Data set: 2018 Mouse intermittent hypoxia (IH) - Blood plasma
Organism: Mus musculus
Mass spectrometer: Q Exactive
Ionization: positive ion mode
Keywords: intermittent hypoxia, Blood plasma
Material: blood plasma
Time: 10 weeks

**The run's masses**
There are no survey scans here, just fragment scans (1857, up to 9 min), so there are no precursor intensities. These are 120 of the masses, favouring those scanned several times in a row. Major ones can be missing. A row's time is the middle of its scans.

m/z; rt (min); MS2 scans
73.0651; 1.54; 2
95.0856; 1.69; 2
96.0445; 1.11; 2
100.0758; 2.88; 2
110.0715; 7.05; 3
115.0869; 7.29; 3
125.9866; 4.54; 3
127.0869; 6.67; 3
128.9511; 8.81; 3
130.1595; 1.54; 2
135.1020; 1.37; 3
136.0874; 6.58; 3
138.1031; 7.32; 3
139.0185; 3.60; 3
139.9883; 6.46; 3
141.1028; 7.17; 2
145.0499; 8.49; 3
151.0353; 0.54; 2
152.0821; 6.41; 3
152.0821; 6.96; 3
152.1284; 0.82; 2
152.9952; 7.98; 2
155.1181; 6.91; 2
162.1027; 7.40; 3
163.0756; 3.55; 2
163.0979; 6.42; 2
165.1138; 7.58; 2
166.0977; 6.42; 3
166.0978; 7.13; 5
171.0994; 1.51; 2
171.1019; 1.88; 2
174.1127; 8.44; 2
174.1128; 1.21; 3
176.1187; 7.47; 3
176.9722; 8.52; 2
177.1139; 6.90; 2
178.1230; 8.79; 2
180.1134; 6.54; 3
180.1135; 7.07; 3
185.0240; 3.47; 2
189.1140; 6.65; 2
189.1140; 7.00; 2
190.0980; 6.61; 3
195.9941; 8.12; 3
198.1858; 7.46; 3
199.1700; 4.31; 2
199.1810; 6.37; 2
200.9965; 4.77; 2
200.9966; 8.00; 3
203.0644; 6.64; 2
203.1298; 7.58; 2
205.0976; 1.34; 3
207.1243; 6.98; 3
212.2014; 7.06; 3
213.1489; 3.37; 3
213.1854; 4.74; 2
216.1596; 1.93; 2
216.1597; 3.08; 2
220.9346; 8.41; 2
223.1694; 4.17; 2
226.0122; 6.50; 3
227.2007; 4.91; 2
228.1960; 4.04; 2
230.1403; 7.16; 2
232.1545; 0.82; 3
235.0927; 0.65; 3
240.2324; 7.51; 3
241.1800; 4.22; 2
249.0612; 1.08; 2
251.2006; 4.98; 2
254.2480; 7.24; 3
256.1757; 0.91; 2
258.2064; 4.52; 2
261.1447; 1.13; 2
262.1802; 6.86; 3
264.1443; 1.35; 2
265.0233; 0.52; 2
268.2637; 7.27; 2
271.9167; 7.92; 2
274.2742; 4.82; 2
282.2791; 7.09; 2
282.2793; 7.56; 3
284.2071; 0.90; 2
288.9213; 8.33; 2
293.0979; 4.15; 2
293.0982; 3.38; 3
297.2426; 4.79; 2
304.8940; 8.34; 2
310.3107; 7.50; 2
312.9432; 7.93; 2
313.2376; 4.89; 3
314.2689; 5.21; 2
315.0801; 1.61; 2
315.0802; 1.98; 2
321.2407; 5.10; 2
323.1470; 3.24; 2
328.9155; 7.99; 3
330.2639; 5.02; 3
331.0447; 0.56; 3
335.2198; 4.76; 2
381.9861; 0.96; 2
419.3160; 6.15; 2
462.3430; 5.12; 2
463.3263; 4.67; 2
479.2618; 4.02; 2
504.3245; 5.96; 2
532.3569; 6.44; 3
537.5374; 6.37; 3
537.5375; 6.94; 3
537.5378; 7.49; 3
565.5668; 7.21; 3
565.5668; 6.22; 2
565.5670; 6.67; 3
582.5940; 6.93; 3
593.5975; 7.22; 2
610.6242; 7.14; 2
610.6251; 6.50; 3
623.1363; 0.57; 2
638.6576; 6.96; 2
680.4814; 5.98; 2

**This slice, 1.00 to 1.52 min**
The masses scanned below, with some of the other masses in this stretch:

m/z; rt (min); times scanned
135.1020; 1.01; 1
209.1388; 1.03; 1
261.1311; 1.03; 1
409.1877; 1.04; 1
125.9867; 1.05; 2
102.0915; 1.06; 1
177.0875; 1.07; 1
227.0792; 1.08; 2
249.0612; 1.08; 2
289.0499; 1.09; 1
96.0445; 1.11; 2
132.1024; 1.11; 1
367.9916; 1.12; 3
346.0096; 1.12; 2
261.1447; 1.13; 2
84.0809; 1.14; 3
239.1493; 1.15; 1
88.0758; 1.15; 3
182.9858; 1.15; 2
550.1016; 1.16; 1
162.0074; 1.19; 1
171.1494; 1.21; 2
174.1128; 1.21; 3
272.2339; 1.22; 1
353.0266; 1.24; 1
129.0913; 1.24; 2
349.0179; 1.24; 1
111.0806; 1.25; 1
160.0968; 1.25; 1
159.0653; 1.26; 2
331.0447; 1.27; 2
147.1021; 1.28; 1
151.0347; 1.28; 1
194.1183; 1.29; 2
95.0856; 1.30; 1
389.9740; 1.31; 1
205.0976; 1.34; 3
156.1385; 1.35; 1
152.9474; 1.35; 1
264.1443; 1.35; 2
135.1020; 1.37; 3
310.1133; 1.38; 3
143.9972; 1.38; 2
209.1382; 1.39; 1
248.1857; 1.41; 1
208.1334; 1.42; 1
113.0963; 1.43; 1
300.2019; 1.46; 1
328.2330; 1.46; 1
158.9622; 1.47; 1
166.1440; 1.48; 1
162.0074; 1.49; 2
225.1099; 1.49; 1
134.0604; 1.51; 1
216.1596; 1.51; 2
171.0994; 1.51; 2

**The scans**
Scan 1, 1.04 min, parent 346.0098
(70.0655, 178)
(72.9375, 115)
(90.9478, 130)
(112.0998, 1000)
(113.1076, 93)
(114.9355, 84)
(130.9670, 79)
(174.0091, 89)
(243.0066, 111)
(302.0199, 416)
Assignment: Probably not a sample metabolite as such: iron adduct ion, FeC10H14N2O8+. (p = 0.67)

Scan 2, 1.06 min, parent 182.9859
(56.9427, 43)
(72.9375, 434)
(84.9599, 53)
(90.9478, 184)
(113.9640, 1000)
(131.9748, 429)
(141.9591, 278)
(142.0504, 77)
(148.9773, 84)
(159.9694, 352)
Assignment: Reads as inorganic or metal-containing ion. (p = 0.80)

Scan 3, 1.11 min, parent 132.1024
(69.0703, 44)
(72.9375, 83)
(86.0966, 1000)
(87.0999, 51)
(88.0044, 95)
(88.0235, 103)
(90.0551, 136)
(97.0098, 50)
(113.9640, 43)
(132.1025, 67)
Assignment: Likely formula C6H13NO2 ([M+H]+, ion C6H14NO2+). (p = 0.94). Class: Carboxylic acids and derivatives.
Possible structures for C6H13NO2 [M+H]+ (probability):
Leucine, CC(C)CC(N)C(=O)O: 48%
Isoleucine, CCC(C)C(N)C(=O)O: 8%
Norleucine, CCCCC(N)C(=O)O: 3%
none of these: 41%
Peak formulas, by exact mass:
132.1025 precursor
90.0551 C3H8NO2+ (loss of C3H6)
86.0966 C5H12N+ (loss of CH2O2)
69.0703 C5H9+ (loss of CH5NO2)

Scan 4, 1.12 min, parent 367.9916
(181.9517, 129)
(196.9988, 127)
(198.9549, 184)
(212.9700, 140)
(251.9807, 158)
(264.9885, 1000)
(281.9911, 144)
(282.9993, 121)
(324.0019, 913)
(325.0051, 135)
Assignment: Probably not a sample metabolite as such: iron adduct ion, FeC9H14NO11+. (p = 0.80)

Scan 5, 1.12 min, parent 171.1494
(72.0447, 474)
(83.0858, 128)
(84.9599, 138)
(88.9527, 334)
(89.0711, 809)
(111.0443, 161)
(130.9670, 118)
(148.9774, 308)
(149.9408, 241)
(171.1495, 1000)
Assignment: The ion is C9H19N2O+.

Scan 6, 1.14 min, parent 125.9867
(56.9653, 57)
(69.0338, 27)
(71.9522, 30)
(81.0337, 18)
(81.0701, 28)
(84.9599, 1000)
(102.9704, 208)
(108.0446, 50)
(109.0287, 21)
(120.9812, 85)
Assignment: Probably not a sample metabolite as such: calcium adduct ion, CaC3H4NO2+. (p = 0.65)

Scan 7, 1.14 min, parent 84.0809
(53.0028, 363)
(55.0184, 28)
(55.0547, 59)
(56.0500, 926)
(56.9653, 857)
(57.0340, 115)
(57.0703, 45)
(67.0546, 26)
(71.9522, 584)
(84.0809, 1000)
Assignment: The ion is C5H10N+.

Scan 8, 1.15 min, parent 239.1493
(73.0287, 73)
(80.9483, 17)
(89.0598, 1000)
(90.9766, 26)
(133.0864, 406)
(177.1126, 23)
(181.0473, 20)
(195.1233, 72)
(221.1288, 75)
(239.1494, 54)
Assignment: Likely pentaethylene glycol, OCCOCCOCCOCCOCCO (C10H22O6, [M+H]+). (p = 0.90).
Possible structures for C10H22O6 [M+H]+ (probability):
pentaethylene glycol, OCCOCCOCCOCCOCCO: 90%
none of these: 10%
Peak formulas, by exact mass:
239.1494 precursor
195.1233 C8H19O5+ (loss of C2H4O)
133.0864 C6H13O3+ from *CCOCCOCCO
89.0598 C4H9O2+ from *CCOCCO
73.0287 C3H5O2+

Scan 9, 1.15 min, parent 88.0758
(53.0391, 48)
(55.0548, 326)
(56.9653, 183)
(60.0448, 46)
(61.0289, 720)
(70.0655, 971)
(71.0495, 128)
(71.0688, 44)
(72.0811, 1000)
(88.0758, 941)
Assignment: Likely formula C4H9NO ([M+H]+, ion C4H10NO+).

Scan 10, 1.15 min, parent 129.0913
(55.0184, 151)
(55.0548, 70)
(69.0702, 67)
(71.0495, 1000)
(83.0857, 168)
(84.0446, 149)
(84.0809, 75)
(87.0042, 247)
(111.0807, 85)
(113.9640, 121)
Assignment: Likely formula C7H12O2 ([M+H]+, ion C7H13O2+). (p = 0.92).
Peak formulas, by exact mass:
111.0807 C7H11O+ (loss of H2O)
83.0857 C6H11+ (loss of CH2O2)
71.0495 C4H7O+ (loss of C3H6O)
69.0702 C5H9+ (loss of C2H4O2)
55.0548 C4H7+ (loss of C3H6O2)
55.0184 C3H3O+ (loss of C4H10O)

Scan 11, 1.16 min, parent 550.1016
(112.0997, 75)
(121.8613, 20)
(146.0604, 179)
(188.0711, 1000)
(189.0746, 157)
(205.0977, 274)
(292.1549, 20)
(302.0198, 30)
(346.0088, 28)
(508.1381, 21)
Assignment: Tentative formulas, best first: C16H28N3O14S2+, score 0.37.

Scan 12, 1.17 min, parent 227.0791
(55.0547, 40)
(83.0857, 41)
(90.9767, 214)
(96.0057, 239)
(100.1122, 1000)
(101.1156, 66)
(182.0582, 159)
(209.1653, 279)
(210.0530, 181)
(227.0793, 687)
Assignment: The ion is C11H12N2NaO2+.

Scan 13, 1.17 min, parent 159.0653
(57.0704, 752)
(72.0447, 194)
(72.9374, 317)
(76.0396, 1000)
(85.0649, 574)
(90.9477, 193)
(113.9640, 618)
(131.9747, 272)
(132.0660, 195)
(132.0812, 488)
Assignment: Best ion formula, uncertain: C7H11O4+. Some main peaks are unassigned, so the spectrum may be mixed.

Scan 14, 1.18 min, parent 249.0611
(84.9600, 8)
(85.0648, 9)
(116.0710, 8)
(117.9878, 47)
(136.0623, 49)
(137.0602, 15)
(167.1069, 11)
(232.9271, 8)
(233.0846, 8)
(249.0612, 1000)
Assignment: By mass alone: 85.0648 C5H9O+.

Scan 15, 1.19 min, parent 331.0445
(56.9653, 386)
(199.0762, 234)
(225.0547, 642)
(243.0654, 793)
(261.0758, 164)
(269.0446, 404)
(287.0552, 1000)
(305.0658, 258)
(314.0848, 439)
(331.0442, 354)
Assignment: Losses from the precursor: CO2 to 287.0552. Tentative formulas, best first: C16H11O8+, score 0.77; C10H12N4O7P+, score 0.09. Top candidate: [M+H]+ of C16H10O8. If C16H11O8+: fragment formulas: 287.0552 C15H11O6+, 269.0446 C15H9O5+, 243.0654 C14H11O4+, 225.0547 C14H9O3+, 199.0762 C13H11O2+.

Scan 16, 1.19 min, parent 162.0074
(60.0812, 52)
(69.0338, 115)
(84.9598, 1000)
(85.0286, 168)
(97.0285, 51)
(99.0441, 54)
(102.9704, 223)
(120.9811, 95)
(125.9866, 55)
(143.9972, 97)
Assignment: Probably not a sample metabolite as such: calcium adduct ion, CaC3H8NO4+. (p = 0.75)

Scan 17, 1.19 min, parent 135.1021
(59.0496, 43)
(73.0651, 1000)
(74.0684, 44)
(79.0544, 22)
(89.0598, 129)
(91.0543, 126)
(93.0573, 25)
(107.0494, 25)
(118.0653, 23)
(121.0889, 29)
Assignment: Likely 2-(2-Ethoxyethoxy)ethanol, CCOCCOCCO (C6H14O3, [M+H]+). (p = 0.80). Class: Organooxygen compounds.
Possible structures for C6H14O3 [M+H]+ (probability):
2-(2-Ethoxyethoxy)ethanol, CCOCCOCCO: 80%
none of these: 20%
Peak formulas, by exact mass:
89.0598 C4H9O2+ (loss of C2H6O)
73.0651 C4H9O+ from *CCOCC
59.0496 C3H7O+ (loss of C3H8O2)

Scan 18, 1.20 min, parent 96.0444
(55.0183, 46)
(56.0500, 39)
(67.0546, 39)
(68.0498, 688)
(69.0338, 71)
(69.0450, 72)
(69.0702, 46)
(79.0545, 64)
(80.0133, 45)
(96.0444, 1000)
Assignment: Best ion formula, uncertain: C5H6NO+. (p = 0.57).
Peak formulas, by exact mass:
96.0444 precursor
80.0133 C4H2NO+ (loss of CH4)
69.0338 C4H5O+ (loss of HCN)
68.0498 C4H6N+ (loss of CO)
55.0183 C3H3O+ (loss of C2H3N)

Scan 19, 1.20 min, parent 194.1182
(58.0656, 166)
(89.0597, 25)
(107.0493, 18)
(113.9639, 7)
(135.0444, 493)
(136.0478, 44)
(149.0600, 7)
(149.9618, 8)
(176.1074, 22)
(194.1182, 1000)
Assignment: Likely formula C11H16NO2 ([M]+, ion C11H16NO2+). (p = 0.87).
Possible structures for C11H16NO2 [M]+ (probability):
(4-carboxyphenyl)methyl-trimethylazanium, C[N+](C)(C)Cc1ccc(C(=O)O)cc1: 55%
(3-carboxyphenyl)methyl-trimethylazanium, C[N+](C)(C)Cc1cccc(C(=O)O)c1: 6%
none of these: 39%
Peak formulas, by exact mass:
194.1182 precursor
176.1074 C11H14NO+ (loss of H2O)
135.0444 C8H7O2+ (loss of C3H9N)
58.0656 C3H8N+ (loss of C8H8O2)

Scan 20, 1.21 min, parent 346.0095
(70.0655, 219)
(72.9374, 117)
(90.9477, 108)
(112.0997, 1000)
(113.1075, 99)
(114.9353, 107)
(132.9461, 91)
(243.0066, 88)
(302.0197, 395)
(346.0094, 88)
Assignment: Probably not a sample metabolite as such: iron adduct ion, FeC10H14N2O8+. (p = 0.67)

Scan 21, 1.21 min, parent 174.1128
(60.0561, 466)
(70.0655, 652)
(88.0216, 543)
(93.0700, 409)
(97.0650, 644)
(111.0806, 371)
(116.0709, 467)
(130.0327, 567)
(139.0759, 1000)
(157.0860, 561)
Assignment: The ion is C8H16NO3+. This scan alone may not settle the call. (p = 0.97).
Peak formulas, by exact mass:
157.0860 C8H13O3+ (loss of NH3)
139.0759 C8H11O2+ (loss of H2O + NH3)
111.0806 C7H11O+ (loss of CH5NO2)
97.0650 C6H9O+ (loss of C2H7NO2)
93.0700 C7H9+

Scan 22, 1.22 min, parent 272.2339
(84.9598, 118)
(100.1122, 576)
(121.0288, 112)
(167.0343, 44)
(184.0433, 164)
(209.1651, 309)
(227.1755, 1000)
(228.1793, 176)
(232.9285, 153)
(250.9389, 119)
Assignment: Losses from the precursor: C2H7N to 227.1755. By mass alone: 100.1122 C6H14N+. Tentative formulas, best first: C14H30N3O2+, score 0.09.

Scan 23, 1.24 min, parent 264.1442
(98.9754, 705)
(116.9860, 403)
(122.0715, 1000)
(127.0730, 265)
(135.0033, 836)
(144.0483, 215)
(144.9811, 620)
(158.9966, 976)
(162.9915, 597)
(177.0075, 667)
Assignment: By mass alone: 122.0715 C6H8N3+.

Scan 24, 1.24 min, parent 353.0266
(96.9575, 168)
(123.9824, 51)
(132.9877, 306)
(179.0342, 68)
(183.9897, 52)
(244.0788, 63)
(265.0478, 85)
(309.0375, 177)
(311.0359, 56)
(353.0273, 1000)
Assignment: Losses from the precursor: CO2 to 309.0375.

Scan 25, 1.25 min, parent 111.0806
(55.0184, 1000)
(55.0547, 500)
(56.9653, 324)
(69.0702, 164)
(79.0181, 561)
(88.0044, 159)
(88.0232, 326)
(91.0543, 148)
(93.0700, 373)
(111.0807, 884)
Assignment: Losses from the precursor: H2O to 93.0700, C2H2O to 69.0702, C4H8 to 55.0184. By mass alone: 93.0700 C7H9+, 69.0702 C5H9+, 55.0547 C4H7+, 55.0184 C3H3O+.

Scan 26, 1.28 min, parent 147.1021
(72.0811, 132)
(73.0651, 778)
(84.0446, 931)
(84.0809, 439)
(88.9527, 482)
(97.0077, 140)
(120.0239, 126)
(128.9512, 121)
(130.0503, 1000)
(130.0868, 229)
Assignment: By mass alone: 84.0809 C5H10N+, 73.0651 C4H9O+, 72.0811 C4H10N+.

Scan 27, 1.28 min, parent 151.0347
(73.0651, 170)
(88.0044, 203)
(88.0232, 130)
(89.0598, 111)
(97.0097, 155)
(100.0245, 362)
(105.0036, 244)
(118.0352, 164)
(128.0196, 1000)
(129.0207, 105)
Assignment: Probably not a sample metabolite as such: magnesium adduct ion, MgC5H7N2O2+. This scan alone may not settle the call. (p = 0.73)

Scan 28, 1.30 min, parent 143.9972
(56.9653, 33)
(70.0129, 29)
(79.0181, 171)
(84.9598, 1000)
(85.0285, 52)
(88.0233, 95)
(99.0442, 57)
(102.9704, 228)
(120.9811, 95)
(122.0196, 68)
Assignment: By mass alone: 79.0181 C5H3O+.

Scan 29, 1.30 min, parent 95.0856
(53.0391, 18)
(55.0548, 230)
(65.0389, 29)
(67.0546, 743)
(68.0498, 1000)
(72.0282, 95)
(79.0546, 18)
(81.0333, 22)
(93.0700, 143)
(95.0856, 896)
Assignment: The ion is C7H11+.

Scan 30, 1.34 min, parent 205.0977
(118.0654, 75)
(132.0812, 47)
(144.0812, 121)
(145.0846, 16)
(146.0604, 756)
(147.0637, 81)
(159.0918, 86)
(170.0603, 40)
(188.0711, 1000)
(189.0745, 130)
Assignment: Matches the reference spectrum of Tryptophan. Formula C11H12N2O2, ion [M+H]+, structure NC(Cc1c[nH]c2ccccc12)C(=O)O. The spectrum does not separate it from O=C(O)CNCc1c[nH]c2ccccc12.
Peak formulas, by exact mass:
188.0711 C11H10NO2+ (loss of NH3)
170.0603 C11H8NO+ (loss of H2O + NH3)
159.0918 C10H11N2+ (loss of CH2O2)
146.0604 C9H8NO+ (loss of C2H5NO)
144.0812 C10H10N+ (loss of CH3NO2)
132.0812 C9H10N+ (loss of C2H3NO2)
118.0654 C8H8N+ (loss of C3H5NO2)

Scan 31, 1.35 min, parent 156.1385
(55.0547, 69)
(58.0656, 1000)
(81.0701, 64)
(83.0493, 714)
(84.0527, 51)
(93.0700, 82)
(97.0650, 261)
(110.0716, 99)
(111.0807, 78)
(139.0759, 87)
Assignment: Tentatively Triacetonamine, CC1(C)CC(=O)CC(C)(C)N1 (C9H17NO, [M+H]+). (p = 0.65).
Possible structures for C9H17NO [M+H]+ (probability):
Triacetonamine, CC1(C)CC(=O)CC(C)(C)N1: 65%
6-amino-2-methyloct-2-en-4-one, CCC(N)CC(=O)C=C(C)C: 3%
none of these: 32%
Peak formulas, by exact mass:
111.0807 C7H11O+ (loss of C2H7N)
97.0650 C6H9O+ (loss of C3H9N)
93.0700 C7H9+
83.0493 C5H7O+ (loss of C4H11N)
81.0701 C6H9+ (loss of C3H9NO)
58.0656 C3H8N+ (loss of C6H10O)
55.0547 C4H7+ (loss of C5H11NO)

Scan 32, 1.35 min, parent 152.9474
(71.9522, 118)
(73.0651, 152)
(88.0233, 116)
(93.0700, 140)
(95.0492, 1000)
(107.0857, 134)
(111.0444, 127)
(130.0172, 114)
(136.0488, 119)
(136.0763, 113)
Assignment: No confident match or formula.

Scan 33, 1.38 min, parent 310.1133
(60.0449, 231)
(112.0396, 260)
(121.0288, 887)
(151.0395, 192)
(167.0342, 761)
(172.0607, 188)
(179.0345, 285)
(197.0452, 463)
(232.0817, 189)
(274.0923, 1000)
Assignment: Neutral formula C11H19NO9 ([M+H]+); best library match N-acetylneuraminate, SMILES OC1(C(=O)O)CC(O)C(N=C(C)O)C(C(O)C(O)CO)O1. The isomer Aceneuramic acid (CC(=O)NC(C(O)CC(=O)C(=O)O)C(O)C(O)C(O)CO) fits about as well.
Peak formulas, by exact mass:
274.0923 C11H16NO7+ (loss of 2 H2O)
232.0817 C9H14NO6+ (loss of C2H6O3)
197.0452 C9H9O5+
179.0345 C9H7O4+
172.0607 C7H10NO4+ (loss of C4H10O5)
167.0342 C8H7O4+
151.0395 C8H7O3+
121.0288 C7H5O2+
112.0396 C5H6NO2+ (loss of C6H14O7)
60.0449 C2H6NO+

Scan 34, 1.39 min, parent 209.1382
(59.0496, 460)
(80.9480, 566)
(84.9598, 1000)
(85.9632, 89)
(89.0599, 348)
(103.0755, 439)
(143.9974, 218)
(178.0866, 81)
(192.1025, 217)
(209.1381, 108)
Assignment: The ion is C9H21O5+. Some main peaks are unassigned, so the spectrum may be mixed.

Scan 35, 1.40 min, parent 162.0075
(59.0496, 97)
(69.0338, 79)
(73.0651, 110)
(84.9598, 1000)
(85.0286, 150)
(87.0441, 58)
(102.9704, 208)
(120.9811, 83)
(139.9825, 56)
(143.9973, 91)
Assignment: Probably not a sample metabolite as such: calcium adduct ion, CaC3H8NO4+. (p = 0.75)

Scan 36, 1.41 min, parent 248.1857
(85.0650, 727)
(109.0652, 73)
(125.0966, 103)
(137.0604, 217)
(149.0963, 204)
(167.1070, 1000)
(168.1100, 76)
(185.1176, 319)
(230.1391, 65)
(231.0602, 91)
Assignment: Likely formula C12H22O4 ([M+NH4]+, ion C12H26NO4+). (p = 0.94).
Peak formulas, by exact mass:
185.1176 C10H17O3+
167.1070 C10H15O2+
149.0963 C10H13O+
125.0966 C8H13O+
109.0652 C7H9O+
85.0650 C5H9O+ (loss of C7H17NO3)

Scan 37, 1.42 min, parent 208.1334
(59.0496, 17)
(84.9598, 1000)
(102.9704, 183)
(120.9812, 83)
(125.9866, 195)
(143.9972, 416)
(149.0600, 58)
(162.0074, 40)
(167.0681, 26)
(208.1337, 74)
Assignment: Best ion formula, uncertain: C12H18NO2+. Some main peaks are unassigned, so the spectrum may be mixed.

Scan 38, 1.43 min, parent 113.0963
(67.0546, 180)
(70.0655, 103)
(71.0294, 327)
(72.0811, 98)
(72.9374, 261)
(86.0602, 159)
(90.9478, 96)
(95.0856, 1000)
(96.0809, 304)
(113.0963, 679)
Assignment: Losses from the precursor: H2O to 95.0856, C2H6O to 67.0546. By mass alone: 95.0856 C7H11+, 72.0811 C4H10N+, 70.0655 C4H8N+, 67.0546 C5H7+.

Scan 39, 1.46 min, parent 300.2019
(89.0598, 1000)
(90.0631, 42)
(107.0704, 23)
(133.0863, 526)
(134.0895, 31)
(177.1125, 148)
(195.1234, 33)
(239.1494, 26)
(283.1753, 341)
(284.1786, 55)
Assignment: C12H26O7, seen as [M+NH4]+; assigned to Hexaethylene glycol, OCCOCCOCCOCCOCCOCCO. (p = 0.94). Class: Organooxygen compounds.
Possible structures for C12H26O7 [M+NH4]+ (probability):
Hexaethylene glycol, OCCOCCOCCOCCOCCOCCO: 94%
none of these: 6%
Peak formulas, by exact mass:
283.1753 C12H27O7+ (loss of NH3)
133.0863 C6H13O3+ from *CCOCCOCCO
89.0598 C4H9O2+ from *CCOCCO

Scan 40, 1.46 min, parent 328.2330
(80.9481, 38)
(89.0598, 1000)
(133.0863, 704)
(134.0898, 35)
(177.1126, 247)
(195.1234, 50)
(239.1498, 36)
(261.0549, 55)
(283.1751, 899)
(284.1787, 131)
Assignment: Tentatively CCOCCOCCOCCOCCOCCOCCO (C14H30O7, [M+NH4]+). (p = 0.62).
Possible structures for C14H30O7 [M+NH4]+ (probability):
CCOCCOCCOCCOCCOCCOCCO: 62%
none of these: 38%
Peak formulas, by exact mass:
283.1751 C12H27O7+ (loss of C2H7N)
195.1234 C8H19O5+ (loss of C6H15NO2)
177.1126 C8H17O4+
133.0863 C6H13O3+
89.0598 C4H9O2+

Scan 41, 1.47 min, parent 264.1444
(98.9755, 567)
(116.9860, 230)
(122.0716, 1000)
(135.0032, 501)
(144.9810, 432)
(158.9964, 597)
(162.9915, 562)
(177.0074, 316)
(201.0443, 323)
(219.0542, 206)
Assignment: By mass alone: 122.0716 C6H8N3+.

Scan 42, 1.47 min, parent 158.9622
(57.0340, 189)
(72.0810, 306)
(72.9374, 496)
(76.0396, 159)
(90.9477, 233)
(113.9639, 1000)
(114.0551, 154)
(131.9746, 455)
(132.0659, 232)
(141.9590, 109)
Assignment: Reads as salt cluster ion. (p = 0.96)

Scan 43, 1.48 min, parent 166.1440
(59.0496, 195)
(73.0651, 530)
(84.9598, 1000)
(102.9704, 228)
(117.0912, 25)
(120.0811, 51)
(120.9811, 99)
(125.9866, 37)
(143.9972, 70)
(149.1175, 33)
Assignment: Likely formula C7H16O3 ([M+NH4]+, ion C7H20NO3+). Some main peaks are unassigned, so the spectrum may be mixed.

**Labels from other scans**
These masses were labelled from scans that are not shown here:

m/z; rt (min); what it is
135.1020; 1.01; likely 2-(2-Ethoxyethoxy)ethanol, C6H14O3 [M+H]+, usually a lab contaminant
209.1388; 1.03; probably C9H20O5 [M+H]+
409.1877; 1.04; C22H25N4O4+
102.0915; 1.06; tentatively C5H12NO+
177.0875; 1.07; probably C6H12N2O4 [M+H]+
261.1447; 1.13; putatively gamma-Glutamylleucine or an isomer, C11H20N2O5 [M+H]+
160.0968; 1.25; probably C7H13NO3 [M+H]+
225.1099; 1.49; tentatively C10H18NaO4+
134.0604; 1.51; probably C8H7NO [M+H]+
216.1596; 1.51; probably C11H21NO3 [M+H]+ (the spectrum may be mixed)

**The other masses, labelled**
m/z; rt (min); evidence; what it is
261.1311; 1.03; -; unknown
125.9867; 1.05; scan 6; probably a calcium adduct ion
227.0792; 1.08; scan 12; probably C11H12N2NaO2+
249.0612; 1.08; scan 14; unknown
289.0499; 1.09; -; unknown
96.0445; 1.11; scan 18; tentatively C5H6NO+
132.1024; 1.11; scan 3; probably C6H13NO2 [M+H]+
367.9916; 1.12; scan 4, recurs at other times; probably an iron adduct ion (perhaps background, or a peak's tail)
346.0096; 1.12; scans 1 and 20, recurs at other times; probably an iron adduct ion (perhaps background, or a peak's tail)
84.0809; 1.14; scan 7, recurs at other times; probably C5H10N+ (perhaps background, or a peak's tail)
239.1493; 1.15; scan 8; likely pentaethylene glycol, C10H22O6 [M+H]+, usually a lab contaminant
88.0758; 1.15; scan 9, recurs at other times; probably C4H9NO [M+H]+ (perhaps background, or a peak's tail)
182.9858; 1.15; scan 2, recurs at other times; probably an inorganic or metal-containing ion (perhaps background, or a peak's tail)
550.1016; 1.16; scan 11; unknown
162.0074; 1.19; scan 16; probably a calcium adduct ion
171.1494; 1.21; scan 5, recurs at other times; probably C9H19N2O+ (perhaps background, or a peak's tail)
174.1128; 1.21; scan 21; probably C8H16NO3+
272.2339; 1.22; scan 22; unknown
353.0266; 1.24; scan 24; unknown
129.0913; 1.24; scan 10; probably C7H12O2 [M+H]+
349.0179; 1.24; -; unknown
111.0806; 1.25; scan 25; unknown
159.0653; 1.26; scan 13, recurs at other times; tentatively C7H11O4+ (the spectrum may be mixed) (perhaps background, or a peak's tail)
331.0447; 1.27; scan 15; unknown
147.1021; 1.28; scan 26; unknown
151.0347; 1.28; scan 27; probably a magnesium adduct ion
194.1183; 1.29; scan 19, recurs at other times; probably C11H16NO2 [M]+ (perhaps background, or a peak's tail)
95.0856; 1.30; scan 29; probably C7H11+
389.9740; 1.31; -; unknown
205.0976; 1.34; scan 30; putatively Tryptophan or an isomer, C11H12N2O2 [M+H]+
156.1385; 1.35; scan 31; tentatively Triacetonamine, C9H17NO [M+H]+, usually a lab contaminant
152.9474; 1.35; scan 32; unknown
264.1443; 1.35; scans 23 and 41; unknown
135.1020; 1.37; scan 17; likely 2-(2-Ethoxyethoxy)ethanol, C6H14O3 [M+H]+, usually a lab contaminant
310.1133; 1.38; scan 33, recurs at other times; putatively N-acetylneuraminate or an isomer, C11H19NO9 [M+H]+ (perhaps background, or a peak's tail)
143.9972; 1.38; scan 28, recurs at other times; unknown (perhaps background, or a peak's tail)
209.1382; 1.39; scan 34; probably C9H21O5+ (the spectrum may be mixed)
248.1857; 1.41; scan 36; probably C12H22O4 [M+NH4]+
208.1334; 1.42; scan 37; tentatively C12H18NO2+ (the spectrum may be mixed)
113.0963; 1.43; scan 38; unknown
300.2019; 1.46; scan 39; Hexaethylene glycol, C12H26O7 [M+NH4]+, usually a lab contaminant
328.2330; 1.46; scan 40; tentatively CCOCCOCCOCCOCCOCCOCCO, C14H30O7 [M+NH4]+, usually a lab contaminant
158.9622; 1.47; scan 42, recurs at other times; probably a salt cluster ion (perhaps background, or a peak's tail)
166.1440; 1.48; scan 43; probably C7H16O3 [M+NH4]+ (the spectrum may be mixed)
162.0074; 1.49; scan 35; probably a calcium adduct ion
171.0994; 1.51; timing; probably [M+Na]+ of the molecule that gives 166.1440 (C7H16O3)

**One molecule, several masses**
- At 1.48 min, 2 masses probably come from one molecule, C7H16O3: 166.1440 [M+NH4]+ and 171.0994 [M+Na]+.